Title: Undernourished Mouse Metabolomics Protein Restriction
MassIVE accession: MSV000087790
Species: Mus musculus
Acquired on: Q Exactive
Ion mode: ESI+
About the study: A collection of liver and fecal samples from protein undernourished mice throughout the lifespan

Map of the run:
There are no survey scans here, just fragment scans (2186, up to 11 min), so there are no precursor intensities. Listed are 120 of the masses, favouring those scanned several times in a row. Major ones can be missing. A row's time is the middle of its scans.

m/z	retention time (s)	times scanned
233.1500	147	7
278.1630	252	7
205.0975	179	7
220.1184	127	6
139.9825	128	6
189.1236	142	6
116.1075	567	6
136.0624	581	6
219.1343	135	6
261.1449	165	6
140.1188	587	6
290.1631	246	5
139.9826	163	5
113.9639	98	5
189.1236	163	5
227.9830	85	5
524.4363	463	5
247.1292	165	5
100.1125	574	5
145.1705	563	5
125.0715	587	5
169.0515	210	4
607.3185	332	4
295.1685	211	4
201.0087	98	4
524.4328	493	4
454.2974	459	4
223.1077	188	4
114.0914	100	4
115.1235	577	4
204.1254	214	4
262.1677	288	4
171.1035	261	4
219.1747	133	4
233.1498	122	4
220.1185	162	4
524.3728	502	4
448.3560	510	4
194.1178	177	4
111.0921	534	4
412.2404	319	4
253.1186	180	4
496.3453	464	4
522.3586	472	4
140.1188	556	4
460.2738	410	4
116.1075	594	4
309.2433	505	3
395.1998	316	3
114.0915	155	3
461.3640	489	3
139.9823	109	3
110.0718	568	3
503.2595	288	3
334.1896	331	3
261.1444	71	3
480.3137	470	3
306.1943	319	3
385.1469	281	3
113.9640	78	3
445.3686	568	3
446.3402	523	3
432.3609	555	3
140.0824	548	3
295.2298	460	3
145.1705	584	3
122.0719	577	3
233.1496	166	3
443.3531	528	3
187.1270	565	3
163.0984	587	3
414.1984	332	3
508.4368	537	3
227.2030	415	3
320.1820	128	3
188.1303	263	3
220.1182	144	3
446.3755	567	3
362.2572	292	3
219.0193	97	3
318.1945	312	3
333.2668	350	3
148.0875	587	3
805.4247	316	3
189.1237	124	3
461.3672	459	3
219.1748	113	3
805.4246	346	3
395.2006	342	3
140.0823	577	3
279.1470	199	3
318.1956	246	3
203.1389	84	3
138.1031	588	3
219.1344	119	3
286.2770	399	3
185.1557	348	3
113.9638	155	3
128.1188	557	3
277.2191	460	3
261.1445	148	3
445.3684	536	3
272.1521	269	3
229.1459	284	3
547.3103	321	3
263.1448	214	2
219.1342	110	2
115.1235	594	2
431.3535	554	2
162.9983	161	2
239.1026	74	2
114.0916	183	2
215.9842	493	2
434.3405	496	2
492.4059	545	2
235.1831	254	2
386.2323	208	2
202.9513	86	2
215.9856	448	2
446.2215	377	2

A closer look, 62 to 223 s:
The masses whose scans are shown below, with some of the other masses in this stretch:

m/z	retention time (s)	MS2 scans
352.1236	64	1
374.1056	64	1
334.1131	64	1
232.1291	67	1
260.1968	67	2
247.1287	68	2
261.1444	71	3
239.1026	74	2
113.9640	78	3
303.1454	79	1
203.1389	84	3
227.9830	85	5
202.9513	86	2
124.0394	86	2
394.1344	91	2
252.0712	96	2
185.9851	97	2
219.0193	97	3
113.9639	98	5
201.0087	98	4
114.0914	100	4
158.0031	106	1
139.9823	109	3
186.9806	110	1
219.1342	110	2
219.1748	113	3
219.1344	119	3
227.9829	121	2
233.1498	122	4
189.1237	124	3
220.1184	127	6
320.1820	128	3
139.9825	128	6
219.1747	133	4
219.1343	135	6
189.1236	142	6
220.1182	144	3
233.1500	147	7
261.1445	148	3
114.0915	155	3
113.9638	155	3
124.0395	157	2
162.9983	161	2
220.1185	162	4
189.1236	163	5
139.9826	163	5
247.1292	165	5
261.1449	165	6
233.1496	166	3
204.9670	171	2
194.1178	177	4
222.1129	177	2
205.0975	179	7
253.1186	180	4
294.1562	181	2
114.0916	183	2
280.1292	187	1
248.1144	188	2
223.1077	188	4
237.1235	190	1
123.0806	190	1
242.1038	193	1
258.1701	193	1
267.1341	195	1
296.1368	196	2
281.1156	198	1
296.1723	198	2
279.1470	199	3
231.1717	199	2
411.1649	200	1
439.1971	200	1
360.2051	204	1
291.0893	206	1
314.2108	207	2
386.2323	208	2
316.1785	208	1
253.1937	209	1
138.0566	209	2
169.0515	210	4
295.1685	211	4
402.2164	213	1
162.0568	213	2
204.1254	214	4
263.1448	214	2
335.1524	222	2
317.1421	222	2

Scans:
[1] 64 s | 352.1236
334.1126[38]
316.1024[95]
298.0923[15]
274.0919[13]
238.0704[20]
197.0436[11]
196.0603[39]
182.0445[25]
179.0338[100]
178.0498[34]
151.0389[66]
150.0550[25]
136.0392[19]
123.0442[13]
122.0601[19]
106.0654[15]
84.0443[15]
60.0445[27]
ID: [M+H]+ of C13H21NO10; a weak lead is N-Acetyl-9-O-acetylneuraminic acid, CC(=O)NC1C(O)CC(O)(C(=O)O)OC1C(O)C(O)COC(C)=O or something close to it. Class: Organooxygen compounds.
Chance of each structure for C13H21NO10 [M+H]+: N-Acetyl-9-O-acetylneuraminic acid, CC(=O)NC1C(O)CC(O)(C(=O)O)OC1C(O)C(O)COC(C)=O (0.38) | 7-O-Acetyl-N-acetylneuraminic acid, CC(=O)NC1C(O)CC(O)(C(=O)O)OC1C(OC(C)=O)C(O)CO (0.07) | CC(=O)OCC(O)C(O)C1OC(O)(C(=O)O)CC(O)(C(C)=O)C1N (0.04) | CC(=O)NC1C(OC(C)=O)CC(O)(C(=O)O)OC1C(O)C(O)CO (0.04) | something else (0.47)
Assigned peaks: m/z 334.1126 C13H20NO9+ (H2O lost) | m/z 316.1024 C13H18NO8+ (2 H2O lost) | m/z 298.0923 C13H16NO7+ (3 H2O lost) | m/z 274.0919 C11H16NO7+ (C2H6O3 lost) | m/z 238.0704 C11H12NO5+ | m/z 182.0445 C8H8NO4+ | m/z 179.0338 C9H7O4+ | m/z 178.0498 C9H8NO3+ | m/z 151.0389 C8H7O3+ | m/z 150.0550 C8H8NO2+ | m/z 136.0392 C7H6NO2+ | m/z 123.0442 C7H7O2+ | m/z 122.0601 C7H8NO+ | m/z 106.0654 C7H8N+ | m/z 84.0443 C4H6NO+ | m/z 60.0445 C2H6NO+

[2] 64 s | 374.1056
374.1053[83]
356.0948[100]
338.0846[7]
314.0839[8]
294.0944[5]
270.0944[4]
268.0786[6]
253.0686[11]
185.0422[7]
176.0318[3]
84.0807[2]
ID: Appears at about the same time as scan 1, and together they fit one molecule, C13H21NO10, as [M+H]+ there and [M+Na]+ here. That would make the ion C13H21NNaO10+.
Assigned peaks: m/z 374.1053 C13H21NNaO10+ precursor | m/z 356.0948 C13H19NNaO9+ (H2O lost) | m/z 314.0839 C11H17NNaO8+ (C2H4O2 lost) | m/z 294.0944 C12H17NNaO6+ (CH4O4 lost) | m/z 270.0944 C10H17NNaO6+ | m/z 268.0786 C10H15NNaO6+ | m/z 185.0422 C6H10NaO5+

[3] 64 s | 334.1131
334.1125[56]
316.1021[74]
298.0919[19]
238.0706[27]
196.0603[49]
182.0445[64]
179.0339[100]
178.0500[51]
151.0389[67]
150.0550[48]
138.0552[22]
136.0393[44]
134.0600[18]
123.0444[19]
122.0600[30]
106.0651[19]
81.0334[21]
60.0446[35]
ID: Appears at about the same time as scan 1, and together they fit one molecule, C13H21NO10, as [M+H]+ there and [M+H-H2O]+ here. The ion is then C13H20NO9+.
Chance of each structure: 5-N-Acetyl-9-O-acetyl-2-deoxy-2,3-didehydro-neuraminic acid, CC(=O)NC1C(O)C=C(C(=O)O)OC1C(O)C(O)COC(C)=O as [M+H]+ (0.15) | N-Acetyl-9-O-acetylneuraminic acid, CC(=O)NC1C(O)CC(O)(C(=O)O)OC1C(O)C(O)COC(C)=O as [M+H-H2O]+ (0.10) | CC(=O)NC1C(O)CC2(OC(C)=O)OC1C(C(O)CO)OC2=O as [M+H]+ (0.05) | CC(=O)NC1C(O)CC2(O)OC1C(C(O)COC(C)=O)OC2=O as [M+H]+ (0.03) | something else (0.67)
Assigned peaks: m/z 334.1125 C13H20NO9+ precursor | m/z 316.1021 C13H18NO8+ (H2O lost) | m/z 298.0919 C13H16NO7+ (2 H2O lost) | m/z 238.0706 C11H12NO5+ | m/z 196.0603 C9H10NO4+ | m/z 182.0445 C8H8NO4+ | m/z 179.0339 C9H7O4+ | m/z 178.0500 C9H8NO3+ | m/z 151.0389 C8H7O3+ | m/z 150.0550 C8H8NO2+ | m/z 138.0552 C7H8NO2+ | m/z 136.0393 C7H6NO2+ | m/z 134.0600 C8H8NO+ | m/z 123.0444 C7H7O2+ | m/z 122.0600 C7H8NO+ | m/z 106.0651 C7H8N+ | m/z 81.0334 C5H5O+ | m/z 60.0446 C2H6NO+

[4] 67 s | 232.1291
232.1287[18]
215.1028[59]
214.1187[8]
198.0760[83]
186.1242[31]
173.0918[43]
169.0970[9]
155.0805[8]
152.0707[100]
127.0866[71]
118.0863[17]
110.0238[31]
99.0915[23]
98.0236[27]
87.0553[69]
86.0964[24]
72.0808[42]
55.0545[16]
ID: Ion C9H18N3O4+, likely [M+H]+ of C9H17N3O4; structure open. Class: Carboxylic acids and derivatives.
Chance of each structure for C9H17N3O4 [M+H]+: Asn-Val, CC(C)C(NC(=O)C(N)CC(N)=O)C(=O)O (0.32) | something else (0.68)
Assigned peaks: m/z 232.1287 C9H18N3O4+ precursor | m/z 215.1028 C9H15N2O4+ (NH3 lost) | m/z 214.1187 C9H16N3O3+ (H2O lost) | m/z 186.1242 C8H16N3O2+ (CH2O2 lost) | m/z 173.0918 C7H13N2O3+ (C2H5NO lost) | m/z 169.0970 C8H13N2O2+ (CH5NO2 lost) | m/z 155.0805 C7H11N2O2+ (C2H7NO2 lost) | m/z 152.0707 C8H10NO2+ | m/z 127.0866 C6H11N2O+ | m/z 118.0863 C5H12NO2+ | m/z 110.0238 C5H4NO2+ | m/z 99.0915 C5H11N2+ | m/z 98.0236 C4H4NO2+ | m/z 87.0553 C3H7N2O+ | m/z 86.0964 C5H12N+ | m/z 72.0808 C4H10N+ | m/z 55.0545 C4H7+

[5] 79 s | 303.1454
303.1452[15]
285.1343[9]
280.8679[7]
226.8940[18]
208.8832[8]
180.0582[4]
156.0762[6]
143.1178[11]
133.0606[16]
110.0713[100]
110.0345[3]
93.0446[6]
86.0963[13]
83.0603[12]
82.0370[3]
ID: Ion C15H19N4O3+, likely [M+H]+ of C15H18N4O3; structure open. Class: Carboxylic acids and derivatives.
Chance of each structure for C15H18N4O3 [M+H]+: Histidinyl-Phenylalanine, NC(Cc1cnc[nH]1)C(=O)NC(Cc1ccccc1)C(=O)O (0.45) | something else (0.55)
Assigned peaks: m/z 303.1452 C15H19N4O3+ precursor | m/z 285.1343 C15H17N4O2+ (H2O lost) | m/z 156.0762 C6H10N3O2+ | m/z 143.1178 C7H15N2O+ | m/z 133.0606 C4H9N2O3+ | m/z 110.0713 C5H8N3+ | m/z 93.0446 C5H5N2+ | m/z 86.0963 C5H12N+ | m/z 83.0603 C4H7N2+

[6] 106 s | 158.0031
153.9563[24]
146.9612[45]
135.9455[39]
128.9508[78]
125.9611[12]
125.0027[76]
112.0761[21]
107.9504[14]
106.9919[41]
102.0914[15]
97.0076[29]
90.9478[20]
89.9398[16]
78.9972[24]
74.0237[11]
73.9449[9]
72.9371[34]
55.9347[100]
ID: Likely inorganic or metal-containing ion.

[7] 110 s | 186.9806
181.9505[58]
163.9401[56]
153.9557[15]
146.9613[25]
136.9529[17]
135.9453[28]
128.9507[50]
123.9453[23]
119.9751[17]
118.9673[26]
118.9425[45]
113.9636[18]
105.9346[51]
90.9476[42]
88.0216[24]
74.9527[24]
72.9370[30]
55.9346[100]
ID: Likely inorganic or metal-containing ion.

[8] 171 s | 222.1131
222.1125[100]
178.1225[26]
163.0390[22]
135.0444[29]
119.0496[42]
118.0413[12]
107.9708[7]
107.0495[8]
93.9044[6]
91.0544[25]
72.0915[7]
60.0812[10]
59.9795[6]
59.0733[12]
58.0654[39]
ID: Composition C12H16NO3+; not identified further.
Assigned peaks: m/z 222.1125 C12H16NO3+ precursor | m/z 178.1225 C11H16NO+ (CO2 lost) | m/z 163.0390 C9H7O3+ (C3H9N lost) | m/z 135.0444 C8H7O2+ (C4H9NO lost) | m/z 119.0496 C8H7O+ | m/z 107.0495 C7H7O+ | m/z 91.0544 C7H7+ | m/z 60.0812 C3H10N+ | m/z 58.0654 C3H8N+

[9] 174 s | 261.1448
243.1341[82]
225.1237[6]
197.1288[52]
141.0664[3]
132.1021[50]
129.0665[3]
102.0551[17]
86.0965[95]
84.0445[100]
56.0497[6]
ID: Ion C11H21N2O5+, likely [M+H]+ of C11H20N2O5; structure open. Class: Carboxylic acids and derivatives.
Chance of each structure for C11H20N2O5 [M+H]+: glutamylisoleucine, CCC(C)C(NC(=O)C(N)CCC(=O)O)C(=O)O (0.43) | Glu-Leu, CC(C)CC(NC(=O)C(N)CCC(=O)O)C(=O)O (0.03) | gamma-Glu-Ile, CCC(C)C(NC(=O)CCC(N)C(=O)O)C(=O)O (0.03) | something else (0.51)
Assigned peaks: m/z 243.1341 C11H19N2O4+ (H2O lost) | m/z 225.1237 C11H17N2O3+ (2 H2O lost) | m/z 197.1288 C10H17N2O2+ (CH2O2 + H2O lost) | m/z 132.1021 C6H14NO2+ | m/z 102.0551 C4H8NO2+ | m/z 86.0965 C5H12N+ | m/z 84.0445 C4H6NO+ | m/z 56.0497 C3H6N+

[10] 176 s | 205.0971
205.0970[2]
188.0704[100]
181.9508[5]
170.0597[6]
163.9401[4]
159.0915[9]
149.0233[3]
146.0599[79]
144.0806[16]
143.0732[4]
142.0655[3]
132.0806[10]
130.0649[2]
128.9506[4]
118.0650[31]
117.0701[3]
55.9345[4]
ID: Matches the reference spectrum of Tryptophan. Formula C11H12N2O2, ion [M+H]+, structure NC(Cc1c[nH]c2ccccc12)C(=O)O. The spectrum does not separate it from O=C(O)CNCc1c[nH]c2ccccc12. Compound class: Organoheterocyclic compounds > Indoles and derivatives.
Assigned peaks: m/z 205.0970 C11H13N2O2+ precursor | m/z 188.0704 C11H10NO2+ (NH3 lost) | m/z 170.0597 C11H8NO+ (H2O + NH3 lost) | m/z 159.0915 C10H11N2+ (CH2O2 lost) | m/z 146.0599 C9H8NO+ (C2H5NO lost) | m/z 144.0806 C10H10N+ (CH3NO2 lost) | m/z 142.0655 C10H8N+ (CH5NO2 lost) | m/z 132.0806 C9H10N+ (C2H3NO2 lost) | m/z 130.0649 C9H8N+ (C2H5NO2 lost) | m/z 118.0650 C8H8N+ (C3H5NO2 lost) | m/z 117.0701 C9H9+ (C2H4N2O2 lost)

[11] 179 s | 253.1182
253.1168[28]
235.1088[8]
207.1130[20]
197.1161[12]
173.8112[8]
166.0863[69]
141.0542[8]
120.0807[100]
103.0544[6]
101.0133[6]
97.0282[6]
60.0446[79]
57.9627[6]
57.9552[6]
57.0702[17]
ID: Level 3: C12H16N2O4 | [M+H]+ | Ser-phe or isomer | NC(CO)C(=O)NC(Cc1ccccc1)C(=O)O. (Organic acids and derivatives > Carboxylic acids and derivatives).
Assigned peaks: m/z 253.1168 C12H17N2O4+ precursor | m/z 235.1088 C12H15N2O3+ (H2O lost) | m/z 207.1130 C11H15N2O2+ (CH2O2 lost) | m/z 166.0863 C9H12NO2+ (C3H5NO2 lost) | m/z 120.0807 C8H10N+ | m/z 60.0446 C2H6NO+ | m/z 57.0702 C4H9+

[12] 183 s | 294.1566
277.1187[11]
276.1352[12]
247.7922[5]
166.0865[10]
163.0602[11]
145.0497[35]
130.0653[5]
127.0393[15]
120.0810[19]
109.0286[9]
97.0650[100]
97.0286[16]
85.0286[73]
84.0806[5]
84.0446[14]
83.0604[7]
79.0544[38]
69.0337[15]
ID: Ion C12H24NO7+, likely [M+NH4]+ of C12H20O7; structure open. Class: Organooxygen compounds.
Chance of each structure for C12H20O7 [M+NH4]+: O=C1CCC(OC2OC(CO)C(O)C(O)C2O)CC1 (0.07) | OCC1OC(OC2CC=CCC2O)C(O)C(O)C1O (in silico) (0.06) | something else (0.87)
Assigned peaks: m/z 166.0865 C9H12NO2+ | m/z 163.0602 C6H11O5+ | m/z 145.0497 C6H9O4+ | m/z 127.0393 C6H7O3+ | m/z 109.0286 C6H5O2+ | m/z 97.0650 C6H9O+ | m/z 97.0286 C5H5O2+ | m/z 85.0286 C4H5O2+ | m/z 79.0544 C6H7+ | m/z 69.0337 C4H5O+

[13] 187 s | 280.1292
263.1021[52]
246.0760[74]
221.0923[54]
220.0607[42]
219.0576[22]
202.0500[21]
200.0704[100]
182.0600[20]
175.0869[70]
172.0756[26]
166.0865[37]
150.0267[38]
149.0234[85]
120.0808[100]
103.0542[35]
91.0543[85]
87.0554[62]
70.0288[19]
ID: [M+H]+ of C13H17N3O4. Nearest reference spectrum asparaginyl-phenylalanine, NC(=O)CC(N)C(=O)NC(Cc1ccccc1)C(=O)O; the fit is partial, so an isomer is as likely. (Organic acids and derivatives > Carboxylic acids and derivatives).
Assigned peaks: m/z 263.1021 C13H15N2O4+ (NH3 lost) | m/z 221.0923 C11H13N2O3+ (C2H5NO lost) | m/z 200.0704 C12H10NO2+ | m/z 182.0600 C12H8NO+ | m/z 175.0869 C10H11N2O+ | m/z 172.0756 C11H10NO+ | m/z 166.0865 C9H12NO2+ | m/z 149.0234 C8H5O3+ | m/z 120.0808 C8H10N+ | m/z 103.0542 C8H7+ | m/z 91.0543 C7H7+ | m/z 87.0554 C3H7N2O+

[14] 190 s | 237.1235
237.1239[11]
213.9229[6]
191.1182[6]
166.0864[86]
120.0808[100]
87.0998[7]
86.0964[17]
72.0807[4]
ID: Ion C12H17N2O3+, likely [M+H]+ of C12H16N2O3; structure open. Class: Carboxylic acids and derivatives.
Chance of each structure for C12H16N2O3 [M+H]+: Ala-phe, CC(N)C(=O)NC(Cc1ccccc1)C(=O)O (0.30) | something else (0.70)
Assigned peaks: m/z 237.1239 C12H17N2O3+ precursor | m/z 191.1182 C11H15N2O+ (CH2O2 lost) | m/z 166.0864 C9H12NO2+ (C3H5NO lost) | m/z 120.0808 C8H10N+ | m/z 86.0964 C5H12N+ | m/z 72.0807 C4H10N+

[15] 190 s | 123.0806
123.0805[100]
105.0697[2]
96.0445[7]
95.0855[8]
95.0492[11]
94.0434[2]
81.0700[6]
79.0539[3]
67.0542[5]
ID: Ion C8H11O+, likely [M+H]+ of C8H10O; structure open.
Chance of each structure for C8H10O [M+H]+: 4-Ethylphenol, CCc1ccc(O)cc1 (0.33) | 2-Ethylphenol, CCc1ccccc1O (0.05) | 3-Ethylphenol, CCc1cccc(O)c1 (0.05) | something else (0.57)
Assigned peaks: m/z 123.0805 C8H11O+ precursor | m/z 105.0697 C8H9+ (H2O lost) | m/z 95.0855 C7H11+ (CO lost) | m/z 95.0492 C6H7O+ (C2H4 lost) | m/z 81.0700 C6H9+ (C2H2O lost) | m/z 79.0539 C6H7+ (C2H4O lost) | m/z 67.0542 C5H7+ (C3H4O lost)

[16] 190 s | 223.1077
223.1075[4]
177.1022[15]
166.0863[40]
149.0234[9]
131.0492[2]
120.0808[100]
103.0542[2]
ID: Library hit: Glycyl-L-phenylalanine; C11H14N2O3; [M+H]+; c1cccc(CC(NC(=O)CN)C(=O)O)c1. Class: Organic acids and derivatives / Carboxylic acids and derivatives.
Assigned peaks: m/z 223.1075 C11H15N2O3+ precursor | m/z 177.1022 C10H13N2O+ (CH2O2 lost) | m/z 166.0863 C9H12NO2+ (piece *NC(Cc1ccccc1)C(=O)O) | m/z 131.0492 C9H7O+ (C2H8N2O2 lost) | m/z 120.0808 C8H10N+ phenylalanine immonium | m/z 103.0542 C8H7+

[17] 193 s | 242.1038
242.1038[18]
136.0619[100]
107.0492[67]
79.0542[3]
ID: Ion C12H12N5O+, likely [M+H]+ of C12H11N5O; structure open. Class: Imidazopyrimidines.
Assigned peaks: m/z 242.1038 C12H12N5O+ precursor | m/z 136.0619 C5H6N5+ | m/z 107.0492 C7H7O+

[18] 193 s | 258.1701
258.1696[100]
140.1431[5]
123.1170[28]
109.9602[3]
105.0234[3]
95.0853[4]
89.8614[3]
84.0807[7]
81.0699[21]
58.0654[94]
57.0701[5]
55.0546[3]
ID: Ion C13H24NO4+, likely [M+H]+ of C13H23NO4; structure open.
Chance of each structure for C13H23NO4 [M+H]+: 4-oxo-4-(2,2,6,6-tetramethylpiperidin-4-yl)oxybutanoic acid, CC1(C)CC(OC(=O)CCC(=O)O)CC(C)(C)N1 (0.39) | COC(=O)CC(=O)OC1CC(C)(C)NC(C)(C)C1 (0.07) | something else (0.54)
Assigned peaks: m/z 258.1696 C13H24NO4+ precursor | m/z 140.1431 C9H18N+ | m/z 123.1170 C9H15+ | m/z 84.0807 C5H10N+ | m/z 81.0699 C6H9+ | m/z 58.0654 C3H8N+ | m/z 57.0701 C4H9+

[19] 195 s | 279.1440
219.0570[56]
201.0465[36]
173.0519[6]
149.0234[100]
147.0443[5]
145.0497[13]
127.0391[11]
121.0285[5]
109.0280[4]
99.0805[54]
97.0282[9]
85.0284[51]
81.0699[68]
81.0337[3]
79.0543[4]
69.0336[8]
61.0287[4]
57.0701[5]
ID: Ion C12H23O7+, likely [M+H]+ of C12H22O7; structure open. Class: Organooxygen compounds.
Chance of each structure for C12H22O7 [M+H]+: OCC1OC(OC2CCC(O)CC2)C(O)C(O)C1O (0.14) | OCC1OC(OC2CCCCC2O)C(O)C(O)C1O (in silico) (0.09) | something else (0.77)
Assigned peaks: m/z 149.0234 C8H5O3+ | m/z 147.0443 C9H7O2+ | m/z 145.0497 C6H9O4+ | m/z 127.0391 C6H7O3+ | m/z 121.0285 C7H5O2+ | m/z 109.0280 C6H5O2+ | m/z 99.0805 C6H11O+ | m/z 97.0282 C5H5O2+ | m/z 85.0284 C4H5O2+ | m/z 81.0699 C6H9+ | m/z 69.0336 C4H5O+ | m/z 61.0287 C2H5O2+ | m/z 57.0701 C4H9+

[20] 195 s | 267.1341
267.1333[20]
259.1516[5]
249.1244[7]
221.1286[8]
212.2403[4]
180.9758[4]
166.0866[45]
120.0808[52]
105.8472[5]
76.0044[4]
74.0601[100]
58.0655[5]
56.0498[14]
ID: Level 2: H-Thr-Phe-OH | C13H18N2O4 | [M+H]+ | CC(O)C(N)C(=O)NC(Cc1ccccc1)C(=O)O Stereochemistry is not determined. (Organic acids and derivatives / Carboxylic acids and derivatives).
Assigned peaks: m/z 267.1333 C13H19N2O4+ precursor | m/z 249.1244 C13H17N2O3+ (H2O lost) | m/z 221.1286 C12H17N2O2+ (CH2O2 lost) | m/z 166.0866 C9H12NO2+ (piece *NC(Cc1ccccc1)C(=O)O) | m/z 120.0808 C8H10N+ phenylalanine immonium | m/z 74.0601 C3H8NO+ | m/z 58.0655 C3H8N+ | m/z 56.0498 C3H6N+

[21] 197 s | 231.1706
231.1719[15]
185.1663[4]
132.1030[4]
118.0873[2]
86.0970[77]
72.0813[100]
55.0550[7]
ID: Ion C11H23N2O3+, likely [M+H]+ of C11H22N2O3; structure open. Class: Carboxylic acids and derivatives.
Assigned peaks: m/z 231.1719 C11H23N2O3+ precursor | m/z 185.1663 C10H21N2O+ (CH2O2 lost) | m/z 132.1030 C6H14NO2+ (C5H9NO lost) | m/z 86.0970 C5H12N+ | m/z 72.0813 C4H10N+ | m/z 55.0550 C4H7+

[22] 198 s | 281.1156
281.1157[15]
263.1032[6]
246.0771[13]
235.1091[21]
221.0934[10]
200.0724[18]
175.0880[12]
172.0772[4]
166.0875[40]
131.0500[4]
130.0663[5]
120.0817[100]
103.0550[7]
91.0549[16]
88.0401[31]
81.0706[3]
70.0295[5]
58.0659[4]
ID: Putatively Asp-Phe (C13H16N2O5, [M+H]+): NC(CC(=O)O)C(=O)NC(Cc1ccccc1)C(=O)O Stereochemistry is not determined. Compound class: Organic acids and derivatives > Carboxylic acids and derivatives.
Assigned peaks: m/z 281.1157 C13H17N2O5+ precursor | m/z 263.1032 C13H15N2O4+ (H2O lost) | m/z 246.0771 C13H12NO4+ (H2O + NH3 lost) | m/z 235.1091 C12H15N2O3+ (CH2O2 lost) | m/z 221.0934 C11H13N2O3+ (piece *C(N)C(=O)NC(Cc1ccccc1)C(=O)O) | m/z 200.0724 C12H10NO2+ | m/z 175.0880 C10H11N2O+ | m/z 172.0772 C11H10NO+ | m/z 166.0875 C9H12NO2+ (piece *NC(Cc1ccccc1)C(=O)O) | m/z 131.0500 C9H7O+ | m/z 130.0663 C9H8N+ | m/z 120.0817 C8H10N+ phenylalanine immonium | m/z 103.0550 C8H7+ | m/z 91.0549 C7H7+ benzyl/tropylium | m/z 88.0401 C3H6NO2+ | m/z 70.0295 C3H4NO+

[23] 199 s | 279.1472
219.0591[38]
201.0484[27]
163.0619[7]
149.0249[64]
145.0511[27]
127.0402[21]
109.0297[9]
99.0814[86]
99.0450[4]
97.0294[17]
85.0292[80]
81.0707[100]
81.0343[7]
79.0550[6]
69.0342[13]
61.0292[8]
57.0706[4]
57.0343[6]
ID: Ion C12H23O7+, likely [M+H]+ of C12H22O7; structure open. Class: Organooxygen compounds.
Chance of each structure for C12H22O7 [M+H]+: OCC1OC(OC2CCC(O)CC2)C(O)C(O)C1O (0.14) | OCC1OC(OC2CCCCC2O)C(O)C(O)C1O (in silico) (0.09) | something else (0.77)
Assigned peaks: m/z 163.0619 C6H11O5+ | m/z 149.0249 C8H5O3+ | m/z 145.0511 C6H9O4+ | m/z 127.0402 C6H7O3+ | m/z 109.0297 C6H5O2+ | m/z 99.0814 C6H11O+ | m/z 97.0294 C5H5O2+ | m/z 85.0292 C4H5O2+ | m/z 81.0707 C6H9+ | m/z 81.0343 C5H5O+ | m/z 79.0550 C6H7+ | m/z 69.0342 C4H5O+ | m/z 61.0292 C2H5O2+ | m/z 57.0343 C3H5O+

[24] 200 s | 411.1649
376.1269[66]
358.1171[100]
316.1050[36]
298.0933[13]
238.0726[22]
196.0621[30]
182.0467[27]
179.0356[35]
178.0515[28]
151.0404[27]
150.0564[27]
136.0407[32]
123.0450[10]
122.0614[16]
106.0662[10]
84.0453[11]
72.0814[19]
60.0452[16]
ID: Precursor loses H2O + NH3 to 376.1269. Small ions: 84.0453 C4H6NO+, 72.0814 C4H10N+, 60.0452 C2H6NO+.

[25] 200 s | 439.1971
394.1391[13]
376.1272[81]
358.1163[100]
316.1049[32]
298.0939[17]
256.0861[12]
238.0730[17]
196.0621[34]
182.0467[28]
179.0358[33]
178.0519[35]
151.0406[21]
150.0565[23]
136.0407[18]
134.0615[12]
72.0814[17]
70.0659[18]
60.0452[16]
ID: Ion formula probably C17H31N2O11+. A better scan would help confirm this.
Assigned peaks: m/z 394.1391 C15H24NO11+ (C2H7N lost) | m/z 376.1272 C15H22NO10+ | m/z 358.1163 C15H20NO9+ | m/z 238.0730 C11H12NO5+ | m/z 196.0621 C9H10NO4+ | m/z 182.0467 C8H8NO4+ | m/z 179.0358 C9H7O4+ | m/z 178.0519 C9H8NO3+ | m/z 151.0406 C8H7O3+ | m/z 150.0565 C8H8NO2+ | m/z 136.0407 C7H6NO2+ | m/z 134.0615 C8H8NO+ | m/z 72.0814 C4H10N+ | m/z 70.0659 C4H8N+ | m/z 60.0452 C2H6NO+

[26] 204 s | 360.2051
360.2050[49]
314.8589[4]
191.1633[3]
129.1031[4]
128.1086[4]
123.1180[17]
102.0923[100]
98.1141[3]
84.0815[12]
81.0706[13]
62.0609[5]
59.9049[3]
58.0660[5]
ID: Ion C17H30NO7+, likely [M+H]+ of C17H29NO7; structure open.
Chance of each structure for C17H29NO7 [M+H]+: CC1(C)CC(OC(=O)CC(CC(=O)O)C(=O)O)CC(C)(C)N1CCO (in silico) (0.13) | something else (0.87)
Assigned peaks: m/z 360.2050 C17H30NO7+ precursor | m/z 128.1086 C7H14NO+ | m/z 123.1180 C9H15+ | m/z 102.0923 C5H12NO+ | m/z 84.0815 C5H10N+ | m/z 81.0706 C6H9+ | m/z 62.0609 C2H8NO+ | m/z 58.0660 C3H8N+

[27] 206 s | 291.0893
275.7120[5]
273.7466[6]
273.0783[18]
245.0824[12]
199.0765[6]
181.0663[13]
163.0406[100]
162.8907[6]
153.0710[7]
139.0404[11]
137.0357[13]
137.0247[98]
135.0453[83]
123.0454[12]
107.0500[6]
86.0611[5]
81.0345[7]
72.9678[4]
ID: Ion C15H15O6+, likely [M+H]+ of C15H14O6; structure open.
Assigned peaks: m/z 273.0783 C15H13O5+ (H2O lost) | m/z 245.0824 C14H13O4+ (CH2O2 lost) | m/z 199.0765 C13H11O2+ (C2H4O4 lost) | m/z 181.0663 C13H9O+ | m/z 163.0406 C9H7O3+ | m/z 153.0710 C12H9+ | m/z 139.0404 C7H7O3+ | m/z 137.0247 C7H5O3+ | m/z 135.0453 C8H7O2+ | m/z 123.0454 C7H7O2+ | m/z 107.0500 C7H7O+ | m/z 81.0345 C5H5O+

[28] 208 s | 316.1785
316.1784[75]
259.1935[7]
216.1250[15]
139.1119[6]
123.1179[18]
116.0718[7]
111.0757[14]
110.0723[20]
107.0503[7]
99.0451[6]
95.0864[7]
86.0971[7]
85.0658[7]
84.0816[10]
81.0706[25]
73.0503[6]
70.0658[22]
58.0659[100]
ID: Composition C15H26NO6+; not identified further.
Assigned peaks: m/z 316.1784 C15H26NO6+ precursor | m/z 216.1250 C10H18NO4+ | m/z 139.1119 C9H15O+ | m/z 123.1179 C9H15+ | m/z 116.0718 C5H10NO2+ | m/z 107.0503 C7H7O+ | m/z 99.0451 C5H7O2+ | m/z 95.0864 C7H11+ | m/z 86.0971 C5H12N+ | m/z 85.0658 C5H9O+ | m/z 84.0816 C5H10N+ | m/z 81.0706 C6H9+ | m/z 70.0658 C4H8N+ | m/z 58.0659 C3H8N+

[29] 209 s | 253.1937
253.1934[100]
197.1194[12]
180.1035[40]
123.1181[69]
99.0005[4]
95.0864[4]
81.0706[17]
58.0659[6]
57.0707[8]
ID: Ion C14H25N2O2+, likely [M+H]+ of C14H24N2O2; structure open.
Chance of each structure for C14H24N2O2 [M+H]+: CC1CC(=O)N(C2CC(C)(C)NC(C)(C)C2)C1=O (0.34) | 1-(2,2,6,6-tetramethylpiperidin-4-yl)piperidine-2,6-dione, CC1(C)CC(N2C(=O)CCCC2=O)CC(C)(C)N1 (0.15) | something else (0.51)
Assigned peaks: m/z 253.1934 C14H25N2O2+ precursor | m/z 180.1035 C10H14NO2+ (C4H11N lost) | m/z 123.1181 C9H15+ | m/z 95.0864 C7H11+ | m/z 81.0706 C6H9+ | m/z 58.0659 C3H8N+ | m/z 57.0707 C4H9+

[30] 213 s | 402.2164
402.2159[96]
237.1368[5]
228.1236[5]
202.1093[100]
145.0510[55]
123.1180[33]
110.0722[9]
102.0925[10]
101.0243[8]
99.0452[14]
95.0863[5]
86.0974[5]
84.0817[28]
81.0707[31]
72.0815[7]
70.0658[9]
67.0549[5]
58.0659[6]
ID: Ion C19H32NO8+, likely [M+H]+ of C19H31NO8; structure open.
Chance of each structure for C19H31NO8 [M+H]+: CC1(C)CC(OC(=O)CCC(=O)O)CC(C)(C)N1CCOC(=O)CCC(=O)O (in silico) (0.21) | something else (0.79)
Assigned peaks: m/z 402.2159 C19H32NO8+ precursor | m/z 228.1236 C11H18NO4+ | m/z 202.1093 C9H16NO4+ | m/z 145.0510 C6H9O4+ | m/z 123.1180 C9H15+ | m/z 102.0925 C5H12NO+ | m/z 101.0243 C4H5O3+ | m/z 99.0452 C5H7O2+ | m/z 95.0863 C7H11+ | m/z 86.0974 C5H12N+ | m/z 84.0817 C5H10N+ | m/z 81.0707 C6H9+ | m/z 72.0815 C4H10N+ | m/z 70.0658 C4H8N+ | m/z 67.0549 C5H7+ | m/z 58.0659 C3H8N+

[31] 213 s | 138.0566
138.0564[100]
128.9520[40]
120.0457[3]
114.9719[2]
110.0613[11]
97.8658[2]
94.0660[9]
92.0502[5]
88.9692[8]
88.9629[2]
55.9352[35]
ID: Composition C7H8NO2+; not identified further.

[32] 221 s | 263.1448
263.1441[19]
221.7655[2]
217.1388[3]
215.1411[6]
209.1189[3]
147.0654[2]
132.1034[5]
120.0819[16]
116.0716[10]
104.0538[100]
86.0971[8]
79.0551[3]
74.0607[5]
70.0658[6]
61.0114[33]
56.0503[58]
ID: Ion C11H23N2O3S+, likely [M+H]+ of C11H22N2O3S; structure open. Class: Carboxylic acids and derivatives.
Assigned peaks: m/z 263.1441 C11H23N2O3S+ precursor | m/z 215.1411 C10H19N2O3+ (CH4S lost) | m/z 132.1034 C6H14NO2+ | m/z 120.0819 C8H10N+ | m/z 116.0716 C5H10NO2+ | m/z 104.0538 C4H10NS+ | m/z 86.0971 C5H12N+ | m/z 74.0607 C3H8NO+ | m/z 70.0658 C4H8N+ | m/z 61.0114 C2H5S+ | m/z 56.0503 C3H6N+

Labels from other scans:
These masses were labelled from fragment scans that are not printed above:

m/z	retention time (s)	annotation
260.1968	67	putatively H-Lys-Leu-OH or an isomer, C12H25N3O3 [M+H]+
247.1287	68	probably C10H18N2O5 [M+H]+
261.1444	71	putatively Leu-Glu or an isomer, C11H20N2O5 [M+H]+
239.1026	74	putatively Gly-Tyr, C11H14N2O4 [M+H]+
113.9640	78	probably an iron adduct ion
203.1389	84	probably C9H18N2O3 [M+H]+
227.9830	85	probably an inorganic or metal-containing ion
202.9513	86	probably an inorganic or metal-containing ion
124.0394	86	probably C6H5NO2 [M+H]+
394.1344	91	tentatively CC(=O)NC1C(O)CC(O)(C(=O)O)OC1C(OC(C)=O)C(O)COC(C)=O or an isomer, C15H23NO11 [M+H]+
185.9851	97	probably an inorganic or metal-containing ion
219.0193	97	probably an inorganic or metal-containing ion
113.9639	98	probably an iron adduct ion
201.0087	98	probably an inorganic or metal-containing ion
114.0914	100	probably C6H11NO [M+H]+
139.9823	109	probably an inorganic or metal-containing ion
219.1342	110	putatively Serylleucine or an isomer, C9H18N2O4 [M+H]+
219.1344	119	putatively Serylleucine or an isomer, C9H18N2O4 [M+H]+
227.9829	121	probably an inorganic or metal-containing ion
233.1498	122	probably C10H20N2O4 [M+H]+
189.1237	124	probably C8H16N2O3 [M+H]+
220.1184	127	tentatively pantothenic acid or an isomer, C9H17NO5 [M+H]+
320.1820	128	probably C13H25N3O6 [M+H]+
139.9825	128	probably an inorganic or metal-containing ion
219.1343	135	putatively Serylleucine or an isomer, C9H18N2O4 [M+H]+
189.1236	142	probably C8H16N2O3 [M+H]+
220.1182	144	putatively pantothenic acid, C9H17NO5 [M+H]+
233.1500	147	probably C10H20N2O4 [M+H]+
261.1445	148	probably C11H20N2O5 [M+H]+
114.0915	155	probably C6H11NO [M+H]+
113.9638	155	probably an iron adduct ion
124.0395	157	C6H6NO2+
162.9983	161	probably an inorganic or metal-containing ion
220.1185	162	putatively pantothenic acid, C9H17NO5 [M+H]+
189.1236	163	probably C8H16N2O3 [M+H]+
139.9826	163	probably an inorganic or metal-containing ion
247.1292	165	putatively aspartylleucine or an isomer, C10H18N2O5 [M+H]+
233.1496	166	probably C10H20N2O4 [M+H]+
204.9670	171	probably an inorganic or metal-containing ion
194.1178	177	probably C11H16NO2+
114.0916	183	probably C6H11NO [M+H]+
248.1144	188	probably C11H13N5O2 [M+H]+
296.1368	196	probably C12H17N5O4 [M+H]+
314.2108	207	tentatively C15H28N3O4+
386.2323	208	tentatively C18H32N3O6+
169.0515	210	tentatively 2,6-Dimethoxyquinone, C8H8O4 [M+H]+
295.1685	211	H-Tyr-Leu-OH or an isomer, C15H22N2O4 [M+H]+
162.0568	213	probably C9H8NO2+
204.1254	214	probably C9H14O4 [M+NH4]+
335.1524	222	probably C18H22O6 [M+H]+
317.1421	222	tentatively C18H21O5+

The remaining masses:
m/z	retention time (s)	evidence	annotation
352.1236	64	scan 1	tentatively N-Acetyl-9-O-acetylneuraminic acid or an isomer, C13H21NO10 [M+H]+
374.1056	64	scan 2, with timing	probably [M+Na]+ of the molecule that gives 352.1236 (tentatively N-Acetyl-9-O-acetylneuraminic acid or an isomer)
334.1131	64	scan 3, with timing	probably [M+H-H2O]+ of the molecule that gives 352.1236 (tentatively N-Acetyl-9-O-acetylneuraminic acid or an isomer)
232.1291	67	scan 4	probably C9H17N3O4 [M+H]+
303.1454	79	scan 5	probably C15H18N4O3 [M+H]+
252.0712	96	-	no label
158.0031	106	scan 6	probably an inorganic or metal-containing ion
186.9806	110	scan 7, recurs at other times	probably an inorganic or metal-containing ion (perhaps background, or a peak's tail)
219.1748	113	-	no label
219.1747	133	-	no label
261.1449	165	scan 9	probably C11H20N2O5 [M+H]+
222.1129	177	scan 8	C12H16NO3+
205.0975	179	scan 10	putatively Tryptophan or an isomer, C11H12N2O2 [M+H]+
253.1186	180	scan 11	tentatively Ser-phe or an isomer, C12H16N2O4 [M+H]+
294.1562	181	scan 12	probably C12H20O7 [M+NH4]+
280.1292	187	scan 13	tentatively asparaginyl-phenylalanine or an isomer, C13H17N3O4 [M+H]+
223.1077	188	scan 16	putatively Glycyl-L-phenylalanine, C11H14N2O3 [M+H]+
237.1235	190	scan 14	probably C12H16N2O3 [M+H]+
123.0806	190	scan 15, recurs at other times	probably C8H10O [M+H]+ (perhaps background, or a peak's tail)
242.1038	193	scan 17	probably C12H11N5O [M+H]+
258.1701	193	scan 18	probably C13H23NO4 [M+H]+
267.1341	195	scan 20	putatively H-Thr-Phe-OH, C13H18N2O4 [M+H]+
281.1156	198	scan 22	putatively Asp-Phe, C13H16N2O5 [M+H]+
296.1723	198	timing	probably [M+NH4]+ of the molecule that gives 279.1470 (C12H22O7)
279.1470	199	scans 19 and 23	probably C12H22O7 [M+H]+
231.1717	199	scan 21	probably C11H22N2O3 [M+H]+
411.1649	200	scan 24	no label
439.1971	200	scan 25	tentatively C17H31N2O11+
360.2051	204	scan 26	probably C17H29NO7 [M+H]+
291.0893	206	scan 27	probably C15H14O6 [M+H]+
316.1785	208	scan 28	C15H26NO6+
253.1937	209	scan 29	probably C14H24N2O2 [M+H]+
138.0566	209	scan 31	probably C7H8NO2+
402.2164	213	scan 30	probably C19H31NO8 [M+H]+
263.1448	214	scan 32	probably C11H22N2O3S [M+H]+

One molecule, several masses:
- At 64 s, 3 masses probably come from one molecule, tentatively N-Acetyl-9-O-acetylneuraminic acid or an isomer (C13H21NO10): 352.1236 [M+H]+, 374.1056 [M+Na]+ and 334.1131 [M+H-H2O]+.
- At 199 s, 2 masses probably come from one molecule, C12H22O7: 279.1470 [M+H]+ and 296.1723 [M+NH4]+.